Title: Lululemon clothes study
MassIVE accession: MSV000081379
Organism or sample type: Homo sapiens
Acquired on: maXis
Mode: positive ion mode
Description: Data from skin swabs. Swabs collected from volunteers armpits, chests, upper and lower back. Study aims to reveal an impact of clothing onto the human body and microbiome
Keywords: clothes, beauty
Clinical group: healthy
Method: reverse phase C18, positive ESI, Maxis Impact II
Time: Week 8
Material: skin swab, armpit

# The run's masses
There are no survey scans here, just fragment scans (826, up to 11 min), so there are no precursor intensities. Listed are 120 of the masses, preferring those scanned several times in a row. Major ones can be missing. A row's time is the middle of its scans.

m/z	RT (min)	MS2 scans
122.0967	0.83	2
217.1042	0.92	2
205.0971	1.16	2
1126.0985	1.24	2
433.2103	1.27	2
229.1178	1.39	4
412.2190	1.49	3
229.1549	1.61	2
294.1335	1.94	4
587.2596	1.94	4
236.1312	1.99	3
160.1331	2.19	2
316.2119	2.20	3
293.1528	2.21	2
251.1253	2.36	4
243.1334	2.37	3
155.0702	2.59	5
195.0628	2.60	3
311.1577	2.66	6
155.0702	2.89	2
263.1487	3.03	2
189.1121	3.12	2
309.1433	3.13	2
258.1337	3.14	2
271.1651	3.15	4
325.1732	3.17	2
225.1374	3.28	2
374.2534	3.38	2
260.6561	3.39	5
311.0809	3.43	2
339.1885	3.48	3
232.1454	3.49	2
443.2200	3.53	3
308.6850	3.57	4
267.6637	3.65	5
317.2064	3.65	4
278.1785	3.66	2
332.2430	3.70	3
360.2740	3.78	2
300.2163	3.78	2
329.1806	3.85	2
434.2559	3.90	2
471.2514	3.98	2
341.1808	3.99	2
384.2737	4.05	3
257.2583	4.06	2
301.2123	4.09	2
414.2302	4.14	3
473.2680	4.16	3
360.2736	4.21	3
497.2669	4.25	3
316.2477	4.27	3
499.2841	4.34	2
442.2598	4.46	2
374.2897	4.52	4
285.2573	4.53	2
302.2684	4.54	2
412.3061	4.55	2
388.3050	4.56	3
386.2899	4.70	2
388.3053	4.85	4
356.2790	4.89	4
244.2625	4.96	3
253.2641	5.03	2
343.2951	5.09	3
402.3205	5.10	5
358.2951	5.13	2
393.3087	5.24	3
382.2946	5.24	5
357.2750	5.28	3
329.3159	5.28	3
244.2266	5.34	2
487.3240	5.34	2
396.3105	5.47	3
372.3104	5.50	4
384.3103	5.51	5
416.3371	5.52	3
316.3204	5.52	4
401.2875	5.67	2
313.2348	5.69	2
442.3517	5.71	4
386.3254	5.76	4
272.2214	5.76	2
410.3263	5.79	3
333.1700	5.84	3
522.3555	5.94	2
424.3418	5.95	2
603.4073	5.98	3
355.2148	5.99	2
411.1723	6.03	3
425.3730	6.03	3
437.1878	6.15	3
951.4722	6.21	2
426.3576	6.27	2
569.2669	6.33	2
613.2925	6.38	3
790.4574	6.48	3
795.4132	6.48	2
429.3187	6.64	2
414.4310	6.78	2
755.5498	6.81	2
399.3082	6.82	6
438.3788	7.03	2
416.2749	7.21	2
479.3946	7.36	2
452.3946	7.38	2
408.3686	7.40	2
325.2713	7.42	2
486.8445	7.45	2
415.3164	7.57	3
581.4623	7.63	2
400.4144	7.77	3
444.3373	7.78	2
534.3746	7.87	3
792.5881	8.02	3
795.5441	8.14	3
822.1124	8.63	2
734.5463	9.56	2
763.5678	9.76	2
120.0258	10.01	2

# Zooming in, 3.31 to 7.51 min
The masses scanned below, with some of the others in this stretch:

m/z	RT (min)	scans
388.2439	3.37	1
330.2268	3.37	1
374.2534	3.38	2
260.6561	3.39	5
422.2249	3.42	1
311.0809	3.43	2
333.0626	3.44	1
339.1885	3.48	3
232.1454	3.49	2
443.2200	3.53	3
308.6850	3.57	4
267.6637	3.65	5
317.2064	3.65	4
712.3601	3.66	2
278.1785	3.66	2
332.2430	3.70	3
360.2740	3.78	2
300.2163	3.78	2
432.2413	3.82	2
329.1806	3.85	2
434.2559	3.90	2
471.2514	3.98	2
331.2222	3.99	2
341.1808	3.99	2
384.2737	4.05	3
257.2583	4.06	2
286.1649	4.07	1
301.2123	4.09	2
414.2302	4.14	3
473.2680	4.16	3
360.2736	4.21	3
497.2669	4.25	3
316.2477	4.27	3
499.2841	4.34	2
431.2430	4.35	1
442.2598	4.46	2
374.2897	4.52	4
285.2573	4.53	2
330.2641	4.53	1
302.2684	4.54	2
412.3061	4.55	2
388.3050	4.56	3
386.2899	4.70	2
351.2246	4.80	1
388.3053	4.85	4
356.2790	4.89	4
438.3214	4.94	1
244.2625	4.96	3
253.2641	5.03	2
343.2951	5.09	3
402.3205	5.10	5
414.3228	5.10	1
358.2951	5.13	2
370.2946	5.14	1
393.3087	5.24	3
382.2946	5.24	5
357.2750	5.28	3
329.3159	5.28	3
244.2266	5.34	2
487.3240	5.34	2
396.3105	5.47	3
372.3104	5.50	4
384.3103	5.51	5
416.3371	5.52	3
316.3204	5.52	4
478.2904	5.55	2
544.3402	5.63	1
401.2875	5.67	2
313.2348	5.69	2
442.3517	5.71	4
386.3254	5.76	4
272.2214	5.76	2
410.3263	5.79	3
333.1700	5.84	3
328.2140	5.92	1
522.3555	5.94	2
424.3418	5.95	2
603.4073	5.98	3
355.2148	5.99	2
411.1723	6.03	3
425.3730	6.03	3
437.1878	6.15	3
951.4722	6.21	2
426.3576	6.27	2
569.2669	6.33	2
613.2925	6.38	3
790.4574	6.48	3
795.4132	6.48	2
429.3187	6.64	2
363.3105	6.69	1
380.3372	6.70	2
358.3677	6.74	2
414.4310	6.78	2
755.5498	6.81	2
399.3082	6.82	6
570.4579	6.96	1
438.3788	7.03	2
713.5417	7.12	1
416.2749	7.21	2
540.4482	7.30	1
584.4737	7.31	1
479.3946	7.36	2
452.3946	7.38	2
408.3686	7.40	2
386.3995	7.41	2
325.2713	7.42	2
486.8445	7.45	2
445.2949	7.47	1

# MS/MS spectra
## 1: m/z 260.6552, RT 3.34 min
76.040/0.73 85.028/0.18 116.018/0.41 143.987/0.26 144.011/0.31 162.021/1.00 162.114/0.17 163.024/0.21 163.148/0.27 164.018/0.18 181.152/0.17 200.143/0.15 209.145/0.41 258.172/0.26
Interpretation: Unassigned.

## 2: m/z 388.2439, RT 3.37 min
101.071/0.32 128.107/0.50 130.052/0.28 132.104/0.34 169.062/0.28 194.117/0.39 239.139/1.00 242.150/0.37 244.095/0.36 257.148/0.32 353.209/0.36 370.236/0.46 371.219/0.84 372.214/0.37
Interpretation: Best ion formula, uncertain: C18H34N3O6+. (p = 0.77).
Fragment ions:
101.071: C4H9N2O+
128.107: C7H14NO+
169.062: C7H9N2O3+
194.117: C11H16NO2+
239.139: C12H19N2O3+
242.150: C11H20N3O3+
244.095: C9H14N3O5+
257.148: C12H21N2O4+
353.209: C18H29N2O5+ (loss of H2O + NH3)
370.236: C18H32N3O5+ (loss of H2O)
371.219: C18H31N2O6+ (loss of NH3)
372.214: C17H30N3O6+ (loss of CH4)

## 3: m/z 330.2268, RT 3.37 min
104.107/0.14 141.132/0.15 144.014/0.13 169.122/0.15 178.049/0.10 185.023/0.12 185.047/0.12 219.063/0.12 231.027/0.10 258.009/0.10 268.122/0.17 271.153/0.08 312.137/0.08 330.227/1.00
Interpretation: Best ion formula, uncertain: C17H32NO5+. This scan alone may not settle the call.

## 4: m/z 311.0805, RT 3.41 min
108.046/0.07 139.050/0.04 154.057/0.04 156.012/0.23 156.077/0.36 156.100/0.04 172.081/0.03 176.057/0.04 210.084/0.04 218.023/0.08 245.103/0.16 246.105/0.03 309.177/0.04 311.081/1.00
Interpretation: Likely Sulfadimethoxine, COc1cc(NS(=O)(=O)c2ccc(N)cc2)nc(OC)n1 (C12H14N4O4S, [M+H]+). (p = 0.73). Likely class: Benzene and substituted derivatives.
Fragment ions:
139.050: C6H7N2O2+ (piece *c1cc(OC)nc(OC)n1)
156.012: C6H6NO2S+ (piece *S(=O)(=O)c1ccc(N)cc1)
156.077: C6H10N3O2+ (piece *Nc1cc(OC)nc(OC)n1)
218.023: C6H8N3O4S+ (piece *S(=O)(=O)Nc1cc(OC)nc(OC)n1)
245.103: C12H13N4O2+ (loss of H2O2S)
311.081: C12H15N4O4S+ precursor
Ranked candidates for C12H14N4O4S [M+H]+:
Sulfadimethoxine, COc1cc(NS(=O)(=O)c2ccc(N)cc2)nc(OC)n1, p=0.73
sulphamoprine, COc1cc(OC)nc(NS(=O)(=O)c2ccc(N)cc2)n1, p=0.19
not listed, p=0.08

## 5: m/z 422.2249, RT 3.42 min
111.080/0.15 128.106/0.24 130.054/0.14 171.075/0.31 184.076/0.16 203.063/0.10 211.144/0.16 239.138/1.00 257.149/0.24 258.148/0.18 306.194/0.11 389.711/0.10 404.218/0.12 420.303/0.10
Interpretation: Neutral losses: H2O to 404.218.

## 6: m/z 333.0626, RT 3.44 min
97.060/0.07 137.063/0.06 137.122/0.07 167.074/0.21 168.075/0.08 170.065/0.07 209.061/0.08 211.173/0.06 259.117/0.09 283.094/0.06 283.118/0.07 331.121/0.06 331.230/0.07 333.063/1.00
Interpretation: Elutes with scan 4, and the two masses fit one molecule, C12H14N4O4S, as [M+H]+ there and [M+Na]+ here. So this ion is probably C12H14N4NaO4S+.

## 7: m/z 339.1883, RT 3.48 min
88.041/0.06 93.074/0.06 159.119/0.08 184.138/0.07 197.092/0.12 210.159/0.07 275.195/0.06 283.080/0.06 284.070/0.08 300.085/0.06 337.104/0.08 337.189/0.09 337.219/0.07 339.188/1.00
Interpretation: Best ion formula, uncertain: C15H28N2NaO5+. Another ion of the same compound would help confirm this.

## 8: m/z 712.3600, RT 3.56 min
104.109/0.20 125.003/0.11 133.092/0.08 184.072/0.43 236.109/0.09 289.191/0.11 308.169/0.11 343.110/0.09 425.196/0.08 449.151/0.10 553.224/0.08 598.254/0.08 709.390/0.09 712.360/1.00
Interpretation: Fragments with one fitting formula: 104.109 C5H14NO+. Often a marker: 104.109 (choline); isomers are possible.

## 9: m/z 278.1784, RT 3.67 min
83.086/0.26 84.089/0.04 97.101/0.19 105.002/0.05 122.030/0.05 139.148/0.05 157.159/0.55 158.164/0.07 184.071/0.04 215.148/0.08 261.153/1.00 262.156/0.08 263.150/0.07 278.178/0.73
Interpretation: The ion is C13H28NO3S+. (p = 0.94). Likely class: Carboxylic acids and derivatives.
Fragment ions:
83.086: C6H11+
97.101: C7H13+
105.002: C3H5O2S+
139.148: C10H19+
157.159: C10H21O+
215.148: C12H23OS+ (loss of CH5NO2)
261.153: C13H25O3S+ (loss of NH3)
278.178: C13H28NO3S+ precursor

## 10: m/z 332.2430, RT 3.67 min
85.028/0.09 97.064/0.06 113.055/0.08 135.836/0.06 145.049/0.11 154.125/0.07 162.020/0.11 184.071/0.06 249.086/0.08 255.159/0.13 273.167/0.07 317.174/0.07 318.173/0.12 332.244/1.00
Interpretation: acylcarnitine; CAR 10:0;O; C17H33NO5; [M+H]+.
Fragment ions:
85.028: C4H5O2+
97.064: C6H9O+
145.049: C6H9O4+
255.159: C14H23O4+
273.167: C14H25O5+ (loss of C3H9N)
332.244: C17H34NO5+ precursor

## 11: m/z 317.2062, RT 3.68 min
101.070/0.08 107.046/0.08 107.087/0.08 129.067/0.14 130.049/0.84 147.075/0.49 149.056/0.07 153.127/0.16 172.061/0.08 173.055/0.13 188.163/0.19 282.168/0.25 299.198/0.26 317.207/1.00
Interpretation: Ion C15H29N2O5+, likely [M+H]+ of C15H28N2O5; structure open. (p = 0.94). Likely class: Carboxylic acids and derivatives.
Fragment ions:
101.070: C4H9N2O+
107.046: C2H7N2O3+
107.087: C8H11+
129.067: C5H9N2O2+
130.049: C5H8NO3+
147.075: C5H11N2O3+
149.056: C4H9N2O4+
153.127: C10H17O+
172.061: C7H10NO4+
173.055: C6H9N2O4+
188.163: C10H22NO2+
282.168: C15H24NO4+ (loss of H2O + NH3)
299.198: C15H27N2O4+ (loss of H2O)
317.207: C15H29N2O5+ precursor
Ranked candidates for C15H28N2O5 [M+H]+:
3-hydroxydecanoyl glutamine, CCCCCCCC(O)CC(=O)NC(CCC(N)=O)C(=O)O (in silico), p=0.09
NC(=O)CCC(NC(=O)CCCCCCCCCO)C(=O)O (in silico), p=0.04
not listed, p=0.87

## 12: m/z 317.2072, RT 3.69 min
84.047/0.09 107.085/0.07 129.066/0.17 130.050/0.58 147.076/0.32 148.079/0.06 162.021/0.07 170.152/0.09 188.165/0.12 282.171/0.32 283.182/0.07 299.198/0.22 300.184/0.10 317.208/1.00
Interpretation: Ion C15H29N2O5+, likely [M+H]+ of C15H28N2O5; structure open. (p = 0.93). Likely class: Carboxylic acids and derivatives.
Fragment ions:
107.085: C8H11+
129.066: C5H9N2O2+
130.050: C5H8NO3+
147.076: C5H11N2O3+
170.152: C10H20NO+
188.165: C10H22NO2+
282.171: C15H24NO4+ (loss of H2O + NH3)
299.198: C15H27N2O4+ (loss of H2O)
300.184: C15H26NO5+ (loss of NH3)
317.208: C15H29N2O5+ precursor
Ranked candidates for C15H28N2O5 [M+H]+:
3-hydroxydecanoyl glutamine, CCCCCCCC(O)CC(=O)NC(CCC(N)=O)C(=O)O (in silico), p=0.09
NC(=O)CCC(NC(=O)CCCCCCCCCO)C(=O)O (in silico), p=0.04
not listed, p=0.87

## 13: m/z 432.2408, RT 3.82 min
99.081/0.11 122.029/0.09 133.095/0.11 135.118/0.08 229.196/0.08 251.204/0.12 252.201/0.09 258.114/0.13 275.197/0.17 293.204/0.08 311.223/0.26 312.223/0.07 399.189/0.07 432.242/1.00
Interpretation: Fragments with one fitting formula: 135.118 C10H15+.

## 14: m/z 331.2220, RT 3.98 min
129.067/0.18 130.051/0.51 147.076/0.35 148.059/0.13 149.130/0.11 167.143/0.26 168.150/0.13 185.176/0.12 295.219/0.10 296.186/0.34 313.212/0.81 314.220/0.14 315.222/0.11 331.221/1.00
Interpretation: Ion C16H31N2O5+, likely [M+H]+ of C16H30N2O5; structure open. (p = 0.94).
Fragment ions:
129.067: C5H9N2O2+
130.051: C5H8NO3+
147.076: C5H11N2O3+
148.059: C5H10NO4+
149.130: C6H17N2O2+
167.143: C11H19O+
296.186: C16H26NO4+ (loss of H2O + NH3)
313.212: C16H29N2O4+ (loss of H2O)
331.221: C16H31N2O5+ precursor

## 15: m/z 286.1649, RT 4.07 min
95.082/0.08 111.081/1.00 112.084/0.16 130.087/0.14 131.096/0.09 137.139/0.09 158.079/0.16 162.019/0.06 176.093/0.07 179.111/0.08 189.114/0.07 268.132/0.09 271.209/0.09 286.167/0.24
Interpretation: Formula candidates: C14H24NO5+ 0.16.

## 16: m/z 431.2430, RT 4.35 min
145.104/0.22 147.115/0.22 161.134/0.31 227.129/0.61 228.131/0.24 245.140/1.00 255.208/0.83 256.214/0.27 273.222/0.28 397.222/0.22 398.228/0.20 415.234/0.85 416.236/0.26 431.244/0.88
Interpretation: Neutral losses: C6H8O6 to 255.208.

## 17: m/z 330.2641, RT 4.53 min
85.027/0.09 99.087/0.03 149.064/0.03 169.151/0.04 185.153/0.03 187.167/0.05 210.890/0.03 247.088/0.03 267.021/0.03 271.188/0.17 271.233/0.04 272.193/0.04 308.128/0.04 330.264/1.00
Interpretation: Level 3: CAR 11:0 | C18H35NO4 | [M+H]+. Branching and the place of the chain on the backbone are not determined.
Fragment ions:
85.027: C4H5O2+
185.153: C11H21O2+
271.188: C15H27O4+ (loss of C3H9N)
330.264: C18H36NO4+ precursor

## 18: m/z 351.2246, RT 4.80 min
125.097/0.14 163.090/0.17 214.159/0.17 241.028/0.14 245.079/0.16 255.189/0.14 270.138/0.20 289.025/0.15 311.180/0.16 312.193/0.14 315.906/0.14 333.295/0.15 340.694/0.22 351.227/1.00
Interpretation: Best ion formula, uncertain: C17H32N2NaO4+. Another ion of the same compound would help confirm this. Much of the strong signal is not assigned to this ion.

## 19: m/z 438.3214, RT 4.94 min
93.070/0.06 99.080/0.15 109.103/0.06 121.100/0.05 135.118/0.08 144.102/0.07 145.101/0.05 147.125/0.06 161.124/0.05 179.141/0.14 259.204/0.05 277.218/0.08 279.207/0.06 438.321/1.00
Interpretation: Best ion formula, uncertain: C25H44NO5+. (p = 0.54).
Fragment ions:
93.070: C7H9+
99.080: C6H11O+
109.103: C8H13+
121.100: C9H13+
135.118: C10H15+
144.102: C7H14NO2+
145.101: C11H13+
179.141: C12H19O+
259.204: C18H27O+
277.218: C18H29O2+
438.321: C25H44NO5+ precursor

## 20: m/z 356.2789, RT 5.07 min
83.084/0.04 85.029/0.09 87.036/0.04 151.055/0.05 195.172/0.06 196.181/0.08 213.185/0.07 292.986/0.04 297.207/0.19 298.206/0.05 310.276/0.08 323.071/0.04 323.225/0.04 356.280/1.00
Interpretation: Lipid: CAR 13:1 (C20H37NO4, [M+H]+).
Fragment ions:
83.084: C6H11+
85.029: C4H5O2+
213.185: C13H25O2+
297.207: C17H29O4+ (loss of C3H9N)
310.276: C19H36NO2+ (loss of CH2O2)
356.280: C20H38NO4+ precursor

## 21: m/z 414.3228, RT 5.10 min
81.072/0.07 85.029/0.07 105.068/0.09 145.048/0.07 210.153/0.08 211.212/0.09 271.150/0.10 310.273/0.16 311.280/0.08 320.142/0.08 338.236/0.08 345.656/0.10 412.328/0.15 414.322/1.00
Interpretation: [M+H]+ of CAR 16:1;O, C23H43NO5 (rule-based lipid annotation).
Fragment ions:
85.029: C4H5O2+
105.068: C8H9+
145.048: C6H9O4+
310.273: C19H36NO2+
414.322: C23H44NO5+ precursor

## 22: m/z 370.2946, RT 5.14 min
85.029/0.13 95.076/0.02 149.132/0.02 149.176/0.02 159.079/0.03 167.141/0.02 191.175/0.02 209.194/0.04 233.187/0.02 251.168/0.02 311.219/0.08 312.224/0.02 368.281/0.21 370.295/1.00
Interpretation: Lipid: CAR 14:1 (C21H39NO4, [M+H]+).
Fragment ions:
85.029: C4H5O2+
149.132: C11H17+
159.079: C11H11O+
311.219: C18H31O4+ (loss of C3H9N)
370.295: C21H40NO4+ precursor

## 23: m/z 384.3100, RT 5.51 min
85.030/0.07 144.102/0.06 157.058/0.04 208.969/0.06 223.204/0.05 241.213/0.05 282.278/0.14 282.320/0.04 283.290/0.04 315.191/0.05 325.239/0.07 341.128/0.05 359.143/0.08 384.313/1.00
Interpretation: [M+H]+ of CAR 15:1, C22H41NO4 (rule-based lipid annotation).
Fragment ions:
85.030: C4H5O2+
144.102: C7H14NO2+
223.204: C15H27O+
282.278: C18H36NO+
325.239: C19H33O4+ (loss of C3H9N)
384.313: C22H42NO4+ precursor

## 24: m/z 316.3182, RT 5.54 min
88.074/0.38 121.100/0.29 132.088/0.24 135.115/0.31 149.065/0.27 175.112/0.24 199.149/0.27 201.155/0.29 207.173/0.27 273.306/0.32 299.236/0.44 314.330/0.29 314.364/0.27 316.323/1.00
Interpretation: Best ion formula, uncertain: C19H42NO2+. This scan alone may not settle the call. Much of the strong signal is not assigned to this ion.

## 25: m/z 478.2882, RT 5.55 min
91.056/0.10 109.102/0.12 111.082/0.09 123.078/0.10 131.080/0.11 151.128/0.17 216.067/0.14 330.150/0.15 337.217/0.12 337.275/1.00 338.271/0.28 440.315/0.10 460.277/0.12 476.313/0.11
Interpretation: Tentatively the lipid LPE 18:2 (C23H44NO7P, [M+H]+). (p = 0.57).
Fragment ions:
91.056: C7H7+
109.102: C8H13+
111.082: C7H11O+
216.067: C12H10NO3+
337.217: C16H34O5P+
337.275: C21H37O3+
338.271: C20H36NO3+
460.277: C23H43NO6P+ (loss of H2O)

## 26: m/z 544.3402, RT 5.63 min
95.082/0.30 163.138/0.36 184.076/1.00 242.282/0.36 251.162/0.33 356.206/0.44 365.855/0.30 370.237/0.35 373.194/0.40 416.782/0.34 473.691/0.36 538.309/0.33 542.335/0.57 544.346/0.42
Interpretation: Best ion formula, uncertain: C28H51NO7P+.

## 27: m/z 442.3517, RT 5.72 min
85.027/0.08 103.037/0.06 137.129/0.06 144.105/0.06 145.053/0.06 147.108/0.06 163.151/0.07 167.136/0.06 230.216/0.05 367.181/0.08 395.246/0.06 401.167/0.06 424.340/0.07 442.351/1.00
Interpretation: Neutral losses: H2O to 424.340.

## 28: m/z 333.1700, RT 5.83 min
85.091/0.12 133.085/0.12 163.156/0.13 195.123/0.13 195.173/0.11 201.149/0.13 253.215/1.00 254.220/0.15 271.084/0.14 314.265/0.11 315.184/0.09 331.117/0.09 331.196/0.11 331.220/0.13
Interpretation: [M+Na]+ of C14H30O5S; a weak lead is C12-ae1s (tentative), CCCCCCCCCCCCOCCOS(=O)(=O)O or something close to it. (p = 0.59). Likely class: Organic sulfuric acids and derivatives. This scan alone may not settle the call.
Fragment ions:
133.085: C6H13O3+
195.123: C8H19O5+
201.149: C11H21O3+
253.215: C14H30NaO2+ (loss of SO3)

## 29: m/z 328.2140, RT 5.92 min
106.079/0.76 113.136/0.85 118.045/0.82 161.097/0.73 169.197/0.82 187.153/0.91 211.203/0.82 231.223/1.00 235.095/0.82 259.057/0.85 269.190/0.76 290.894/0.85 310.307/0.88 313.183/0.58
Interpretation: Elutes with scan 28, and the two masses fit one molecule, C14H30O5S, as [M+Na]+ there and [M+NH4]+ here. So this ion is probably C14H34NO5S+.

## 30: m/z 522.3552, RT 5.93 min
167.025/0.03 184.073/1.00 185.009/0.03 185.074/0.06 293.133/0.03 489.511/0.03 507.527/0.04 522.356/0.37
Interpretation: The ion is C26H53NO7P+. (p = 1.00). Likely class: Glycerophospholipids.
Fragment ions:
184.073: C5H15NO4P+
522.356: C26H53NO7P+ precursor

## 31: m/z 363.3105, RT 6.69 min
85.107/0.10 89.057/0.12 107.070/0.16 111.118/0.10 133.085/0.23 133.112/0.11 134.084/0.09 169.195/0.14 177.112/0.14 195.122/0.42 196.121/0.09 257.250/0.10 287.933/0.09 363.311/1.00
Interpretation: Ion C20H43O5+, likely [M+H]+ of C20H42O5; structure open. (p = 0.91).
Fragment ions:
107.070: C4H11O3+
111.118: C8H15+
169.195: C12H25+
195.122: C8H19O5+
257.250: C16H33O2+
363.311: C20H43O5+ precursor
Ranked candidates for C20H42O5 [M+H]+:
3,6,9,12-Tetraoxatetracosan-1-ol, CCCCCCCCCCCCOCCOCCOCCOCCO, p=0.42
2-[2-[2-[2-(3-methylundecoxy)ethoxy]ethoxy]ethoxy]ethanol, CCCCCCCCC(C)CCOCCOCCOCCOCCO, p=0.05
2-[2-[2-[2-(2-methylundecoxy)ethoxy]ethoxy]ethoxy]ethanol, CCCCCCCCCC(C)COCCOCCOCCOCCO, p=0.04
2-[2-[2-(2-dodecan-5-yloxyethoxy)ethoxy]ethoxy]ethanol, CCCCCCCC(CCCC)OCCOCCOCCOCCO, p=0.04
2-[2-[2-(2-dodecan-2-yloxyethoxy)ethoxy]ethoxy]ethanol, CCCCCCCCCCC(C)OCCOCCOCCOCCO, p=0.03
not listed, p=0.42

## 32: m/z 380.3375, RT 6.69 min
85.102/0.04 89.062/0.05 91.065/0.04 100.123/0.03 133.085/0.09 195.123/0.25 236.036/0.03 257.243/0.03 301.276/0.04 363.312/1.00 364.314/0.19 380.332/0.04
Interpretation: Appears at about the same time as scan 31, and together they fit one molecule, C20H42O5, as [M+H]+ there and [M+NH4]+ here. [M+NH4]+ of C20H42O5; probably 3,6,9,12-Tetraoxatetracosan-1-ol, CCCCCCCCCCCCOCCOCCOCCOCCO or a near isomer. (p = 0.83). Likely class: Organooxygen compounds.
Fragment ions:
195.123: C8H19O5+
301.276: C18H37O3+
363.312: C20H43O5+ (loss of NH3)

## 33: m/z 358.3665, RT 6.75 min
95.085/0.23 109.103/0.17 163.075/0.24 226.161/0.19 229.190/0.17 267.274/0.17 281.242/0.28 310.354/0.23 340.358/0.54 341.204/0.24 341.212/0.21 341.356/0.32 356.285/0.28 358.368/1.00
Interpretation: Best ion formula, uncertain: C22H48NO2+. Much of the strong signal is not assigned to this ion.

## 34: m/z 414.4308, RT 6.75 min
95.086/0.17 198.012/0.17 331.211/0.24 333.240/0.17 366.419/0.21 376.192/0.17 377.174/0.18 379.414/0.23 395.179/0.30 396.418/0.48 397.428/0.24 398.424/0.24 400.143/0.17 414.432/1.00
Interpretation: Best ion formula, uncertain: C26H56NO2+. Much of the strong signal is not assigned to this ion.

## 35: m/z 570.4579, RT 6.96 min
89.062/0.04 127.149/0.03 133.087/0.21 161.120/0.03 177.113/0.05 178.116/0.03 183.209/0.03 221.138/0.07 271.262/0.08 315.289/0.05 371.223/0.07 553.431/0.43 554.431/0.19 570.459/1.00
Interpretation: The ion is C29H64NO9+. (p = 0.97). Likely class: Organooxygen compounds.
Fragment ions:
127.149: C9H19+
133.087: C6H13O3+
177.113: C8H17O4+
183.209: C13H27+
221.138: C10H21O5+
271.262: C17H35O2+
553.431: C29H61O9+ (loss of NH3)
554.431: C28H60NO9+ (loss of CH4)
570.459: C29H64NO9+ precursor

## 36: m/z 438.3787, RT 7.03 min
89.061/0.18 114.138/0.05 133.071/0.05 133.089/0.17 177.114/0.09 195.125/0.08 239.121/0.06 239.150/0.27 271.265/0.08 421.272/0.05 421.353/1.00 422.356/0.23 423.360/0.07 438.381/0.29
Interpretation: Ion C23H52NO6+, likely [M+NH4]+ of C23H48O6; structure open. (p = 0.93).
Fragment ions:
239.150: C10H23O6+
421.353: C23H49O6+ (loss of NH3)
438.381: C23H52NO6+ precursor
Ranked candidates for C23H48O6 [M+NH4]+:
2-[2-[2-[2-(2-tridecoxyethoxy)ethoxy]ethoxy]ethoxy]ethanol, CCCCCCCCCCCCCOCCOCCOCCOCCOCCO, p=0.37
CCCCCCCCCCC(C)COCCOCCOCCOCCOCCO (in silico), p=0.03
not listed, p=0.60

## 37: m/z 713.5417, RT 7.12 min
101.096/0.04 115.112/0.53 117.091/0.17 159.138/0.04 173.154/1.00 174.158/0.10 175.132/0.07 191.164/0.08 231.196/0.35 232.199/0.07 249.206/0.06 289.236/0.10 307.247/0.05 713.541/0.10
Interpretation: The ion is C37H77O12+. (p = 0.92). Likely class: Organooxygen compounds.
Fragment ions:
101.096: C6H13O+
115.112: C7H15O+
117.091: C6H13O2+
159.138: C9H19O2+
173.154: C10H21O2+
175.132: C9H19O3+
191.164: C10H23O3+
231.196: C13H27O3+
249.206: C13H29O4+
289.236: C16H33O4+
307.247: C16H35O5+
713.541: C37H77O12+ precursor

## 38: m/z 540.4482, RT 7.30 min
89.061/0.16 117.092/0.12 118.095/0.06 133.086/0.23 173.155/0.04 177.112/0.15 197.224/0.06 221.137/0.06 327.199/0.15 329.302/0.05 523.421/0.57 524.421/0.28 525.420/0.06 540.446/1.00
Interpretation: The ion is C28H62NO8+. (p = 0.93). Likely class: Organooxygen compounds.
Fragment ions:
117.092: C6H13O2+
173.155: C10H21O2+
197.224: C14H29+
327.199: C14H31O8+
523.421: C28H59O8+ (loss of NH3)
540.446: C28H62NO8+ precursor

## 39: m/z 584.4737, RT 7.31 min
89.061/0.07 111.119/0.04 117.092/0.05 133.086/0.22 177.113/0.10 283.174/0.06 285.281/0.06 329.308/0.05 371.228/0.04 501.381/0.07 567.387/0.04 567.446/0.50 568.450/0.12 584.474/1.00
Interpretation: Ion C30H66NO9+, likely [M+NH4]+ of C30H62O9; structure open. (p = 0.91). Likely class: Organooxygen compounds.
Fragment ions:
89.061: C4H9O2+
111.119: C8H15+
117.092: C6H13O2+
133.086: C6H13O3+
177.113: C8H17O4+
283.174: C12H27O7+
285.281: C18H37O2+
371.228: C16H35O9+
567.446: C30H63O9+ (loss of NH3)
584.474: C30H66NO9+ precursor
Ranked candidates for C30H62O9 [M+NH4]+:
CCCCCCCCCCCCCCOCCOCCOCCOCCOCCOCCOCCOCCO, p=0.51
not listed, p=0.49

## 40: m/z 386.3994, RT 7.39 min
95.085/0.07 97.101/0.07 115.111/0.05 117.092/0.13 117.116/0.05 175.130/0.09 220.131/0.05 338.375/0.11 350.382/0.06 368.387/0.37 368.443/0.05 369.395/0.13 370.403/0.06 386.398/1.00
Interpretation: Best ion formula, uncertain: C24H52NO2+. (p = 0.78).
Fragment ions:
95.085: C7H11+
97.101: C7H13+
115.111: C7H15O+
117.092: C6H13O2+
338.375: C23H48N+ (loss of CH4O2)
350.382: C24H48N+ (loss of 2 H2O)
368.387: C24H50NO+ (loss of H2O)
386.398: C24H52NO2+ precursor

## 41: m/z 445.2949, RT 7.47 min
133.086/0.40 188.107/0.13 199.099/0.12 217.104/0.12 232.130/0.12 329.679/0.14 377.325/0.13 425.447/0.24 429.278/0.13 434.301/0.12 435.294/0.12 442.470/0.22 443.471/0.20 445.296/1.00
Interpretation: Not annotated.

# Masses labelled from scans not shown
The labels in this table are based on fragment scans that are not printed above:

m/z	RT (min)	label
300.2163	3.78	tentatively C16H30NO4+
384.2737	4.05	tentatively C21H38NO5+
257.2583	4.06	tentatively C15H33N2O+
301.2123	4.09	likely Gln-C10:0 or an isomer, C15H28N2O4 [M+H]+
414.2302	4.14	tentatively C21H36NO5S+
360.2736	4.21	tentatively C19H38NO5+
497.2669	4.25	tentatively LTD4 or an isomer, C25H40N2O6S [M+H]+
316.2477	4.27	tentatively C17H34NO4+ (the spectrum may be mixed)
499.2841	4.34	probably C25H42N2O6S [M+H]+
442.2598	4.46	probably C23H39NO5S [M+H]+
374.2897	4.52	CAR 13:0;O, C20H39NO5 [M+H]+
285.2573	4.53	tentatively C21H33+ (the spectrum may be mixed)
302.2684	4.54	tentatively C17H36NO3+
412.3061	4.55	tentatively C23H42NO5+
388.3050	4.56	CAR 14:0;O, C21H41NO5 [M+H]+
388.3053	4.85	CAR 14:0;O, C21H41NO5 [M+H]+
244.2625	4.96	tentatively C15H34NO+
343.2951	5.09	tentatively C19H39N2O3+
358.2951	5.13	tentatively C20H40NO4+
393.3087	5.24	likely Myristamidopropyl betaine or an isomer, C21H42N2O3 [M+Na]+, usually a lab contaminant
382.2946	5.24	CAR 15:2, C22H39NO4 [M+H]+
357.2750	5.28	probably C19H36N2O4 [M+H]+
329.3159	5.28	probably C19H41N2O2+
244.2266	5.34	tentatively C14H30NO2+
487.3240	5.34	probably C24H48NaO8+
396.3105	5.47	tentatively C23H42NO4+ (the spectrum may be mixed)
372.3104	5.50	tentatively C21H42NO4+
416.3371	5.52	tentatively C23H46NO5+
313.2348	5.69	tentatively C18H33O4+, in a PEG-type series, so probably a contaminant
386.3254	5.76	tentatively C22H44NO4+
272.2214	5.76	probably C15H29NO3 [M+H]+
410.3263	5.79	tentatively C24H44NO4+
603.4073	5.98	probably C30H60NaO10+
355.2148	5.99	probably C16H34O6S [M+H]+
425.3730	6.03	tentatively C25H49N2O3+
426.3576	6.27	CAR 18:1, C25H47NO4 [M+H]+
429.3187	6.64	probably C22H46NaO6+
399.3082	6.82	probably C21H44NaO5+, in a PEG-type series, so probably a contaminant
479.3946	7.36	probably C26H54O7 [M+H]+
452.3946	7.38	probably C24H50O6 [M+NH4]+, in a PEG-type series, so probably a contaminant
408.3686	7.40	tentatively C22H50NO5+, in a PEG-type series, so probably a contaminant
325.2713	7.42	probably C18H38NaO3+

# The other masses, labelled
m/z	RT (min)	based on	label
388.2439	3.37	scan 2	tentatively C18H34N3O6+
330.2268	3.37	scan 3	tentatively C17H32NO5+
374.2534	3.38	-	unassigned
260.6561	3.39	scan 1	unassigned
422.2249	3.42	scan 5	unassigned
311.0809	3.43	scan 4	likely Sulfadimethoxine, C12H14N4O4S [M+H]+, often an added standard
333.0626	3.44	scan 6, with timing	probably [M+Na]+ of the molecule that gives 311.0809 (likely Sulfadimethoxine), often an added standard
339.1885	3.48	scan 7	tentatively C15H28N2NaO5+
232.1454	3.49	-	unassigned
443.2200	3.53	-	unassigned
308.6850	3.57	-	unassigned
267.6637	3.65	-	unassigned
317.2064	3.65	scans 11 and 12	probably C15H28N2O5 [M+H]+
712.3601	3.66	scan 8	unassigned
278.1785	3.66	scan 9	C13H28NO3S+
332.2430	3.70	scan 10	CAR 10:0;O, C17H33NO5 [M+H]+
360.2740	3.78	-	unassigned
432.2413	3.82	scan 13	unassigned
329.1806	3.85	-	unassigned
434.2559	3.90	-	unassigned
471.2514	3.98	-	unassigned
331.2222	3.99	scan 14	probably C16H30N2O5 [M+H]+
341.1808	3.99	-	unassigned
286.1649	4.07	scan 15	unassigned
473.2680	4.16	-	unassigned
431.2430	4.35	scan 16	unassigned
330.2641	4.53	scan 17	CAR 11:0, C18H35NO4 [M+H]+
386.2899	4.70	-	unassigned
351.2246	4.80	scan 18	tentatively C17H32N2NaO4+ (the spectrum may be mixed)
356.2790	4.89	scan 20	CAR 13:1, C20H37NO4 [M+H]+
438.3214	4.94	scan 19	tentatively C25H44NO5+
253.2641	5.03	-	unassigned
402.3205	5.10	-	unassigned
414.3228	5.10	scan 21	CAR 16:1;O, C23H43NO5 [M+H]+
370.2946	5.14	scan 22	CAR 14:1, C21H39NO4 [M+H]+
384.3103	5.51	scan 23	CAR 15:1, C22H41NO4 [M+H]+
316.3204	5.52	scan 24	tentatively C19H42NO2+ (the spectrum may be mixed)
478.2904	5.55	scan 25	tentatively LPE 18:2, C23H44NO7P [M+H]+
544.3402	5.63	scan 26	tentatively C28H51NO7P+
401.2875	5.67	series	probably a PEG-type polymer or detergent, one of a series with steps of C2H4O
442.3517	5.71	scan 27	unassigned
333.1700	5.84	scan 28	tentatively C12-ae1s (tentative) or an isomer, C14H30O5S [M+Na]+, usually a lab contaminant
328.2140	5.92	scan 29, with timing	probably [M+NH4]+ of the molecule that gives 333.1700 (tentatively C12-ae1s (tentative) or an isomer), usually a lab contaminant
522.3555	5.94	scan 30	C26H53NO7P+
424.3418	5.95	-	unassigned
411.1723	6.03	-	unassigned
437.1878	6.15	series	probably a PEG-type polymer or detergent, one of a series with steps of C2H4O
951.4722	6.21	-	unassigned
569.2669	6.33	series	probably a PEG-type polymer or detergent, one of a series with steps of C2H4O
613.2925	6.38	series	probably a PEG-type polymer or detergent, one of a series with steps of C2H4O
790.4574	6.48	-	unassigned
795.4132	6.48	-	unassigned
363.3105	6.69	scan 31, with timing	probably [M+H]+ of the molecule that gives 380.3372 (likely 3,6,9,12-Tetraoxatetracosan-1-ol or an isomer), usually a lab contaminant
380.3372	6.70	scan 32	likely 3,6,9,12-Tetraoxatetracosan-1-ol or an isomer, C20H42O5 [M+NH4]+, usually a lab contaminant
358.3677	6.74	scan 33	tentatively C22H48NO2+ (the spectrum may be mixed)
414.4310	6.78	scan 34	tentatively C26H56NO2+ (the spectrum may be mixed)
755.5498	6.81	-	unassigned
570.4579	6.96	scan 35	C29H64NO9+
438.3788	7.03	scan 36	probably C23H48O6 [M+NH4]+
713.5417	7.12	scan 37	C37H77O12+
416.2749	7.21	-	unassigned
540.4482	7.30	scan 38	C28H62NO8+, in a PEG-type series, so probably a contaminant
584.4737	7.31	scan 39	probably C30H62O9 [M+NH4]+, in a PEG-type series, so probably a contaminant
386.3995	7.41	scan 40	tentatively C24H52NO2+
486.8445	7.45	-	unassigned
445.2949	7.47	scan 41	unassigned

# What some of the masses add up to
- At 3.43 min, 2 masses probably come from one molecule, likely Sulfadimethoxine (C12H14N4O4S), often an added standard: 311.0809 [M+H]+ and 333.0626 [M+Na]+.
- At 5.84 min, 2 masses probably come from one molecule, tentatively C12-ae1s (tentative) or an isomer (C14H30O5S), usually a lab contaminant: 333.1700 [M+Na]+ and 328.2140 [M+NH4]+.
- At 6.70 min, 2 masses probably come from one molecule, likely 3,6,9,12-Tetraoxatetracosan-1-ol or an isomer (C20H42O5), usually a lab contaminant: 380.3372 [M+NH4]+ and 363.3105 [M+H]+.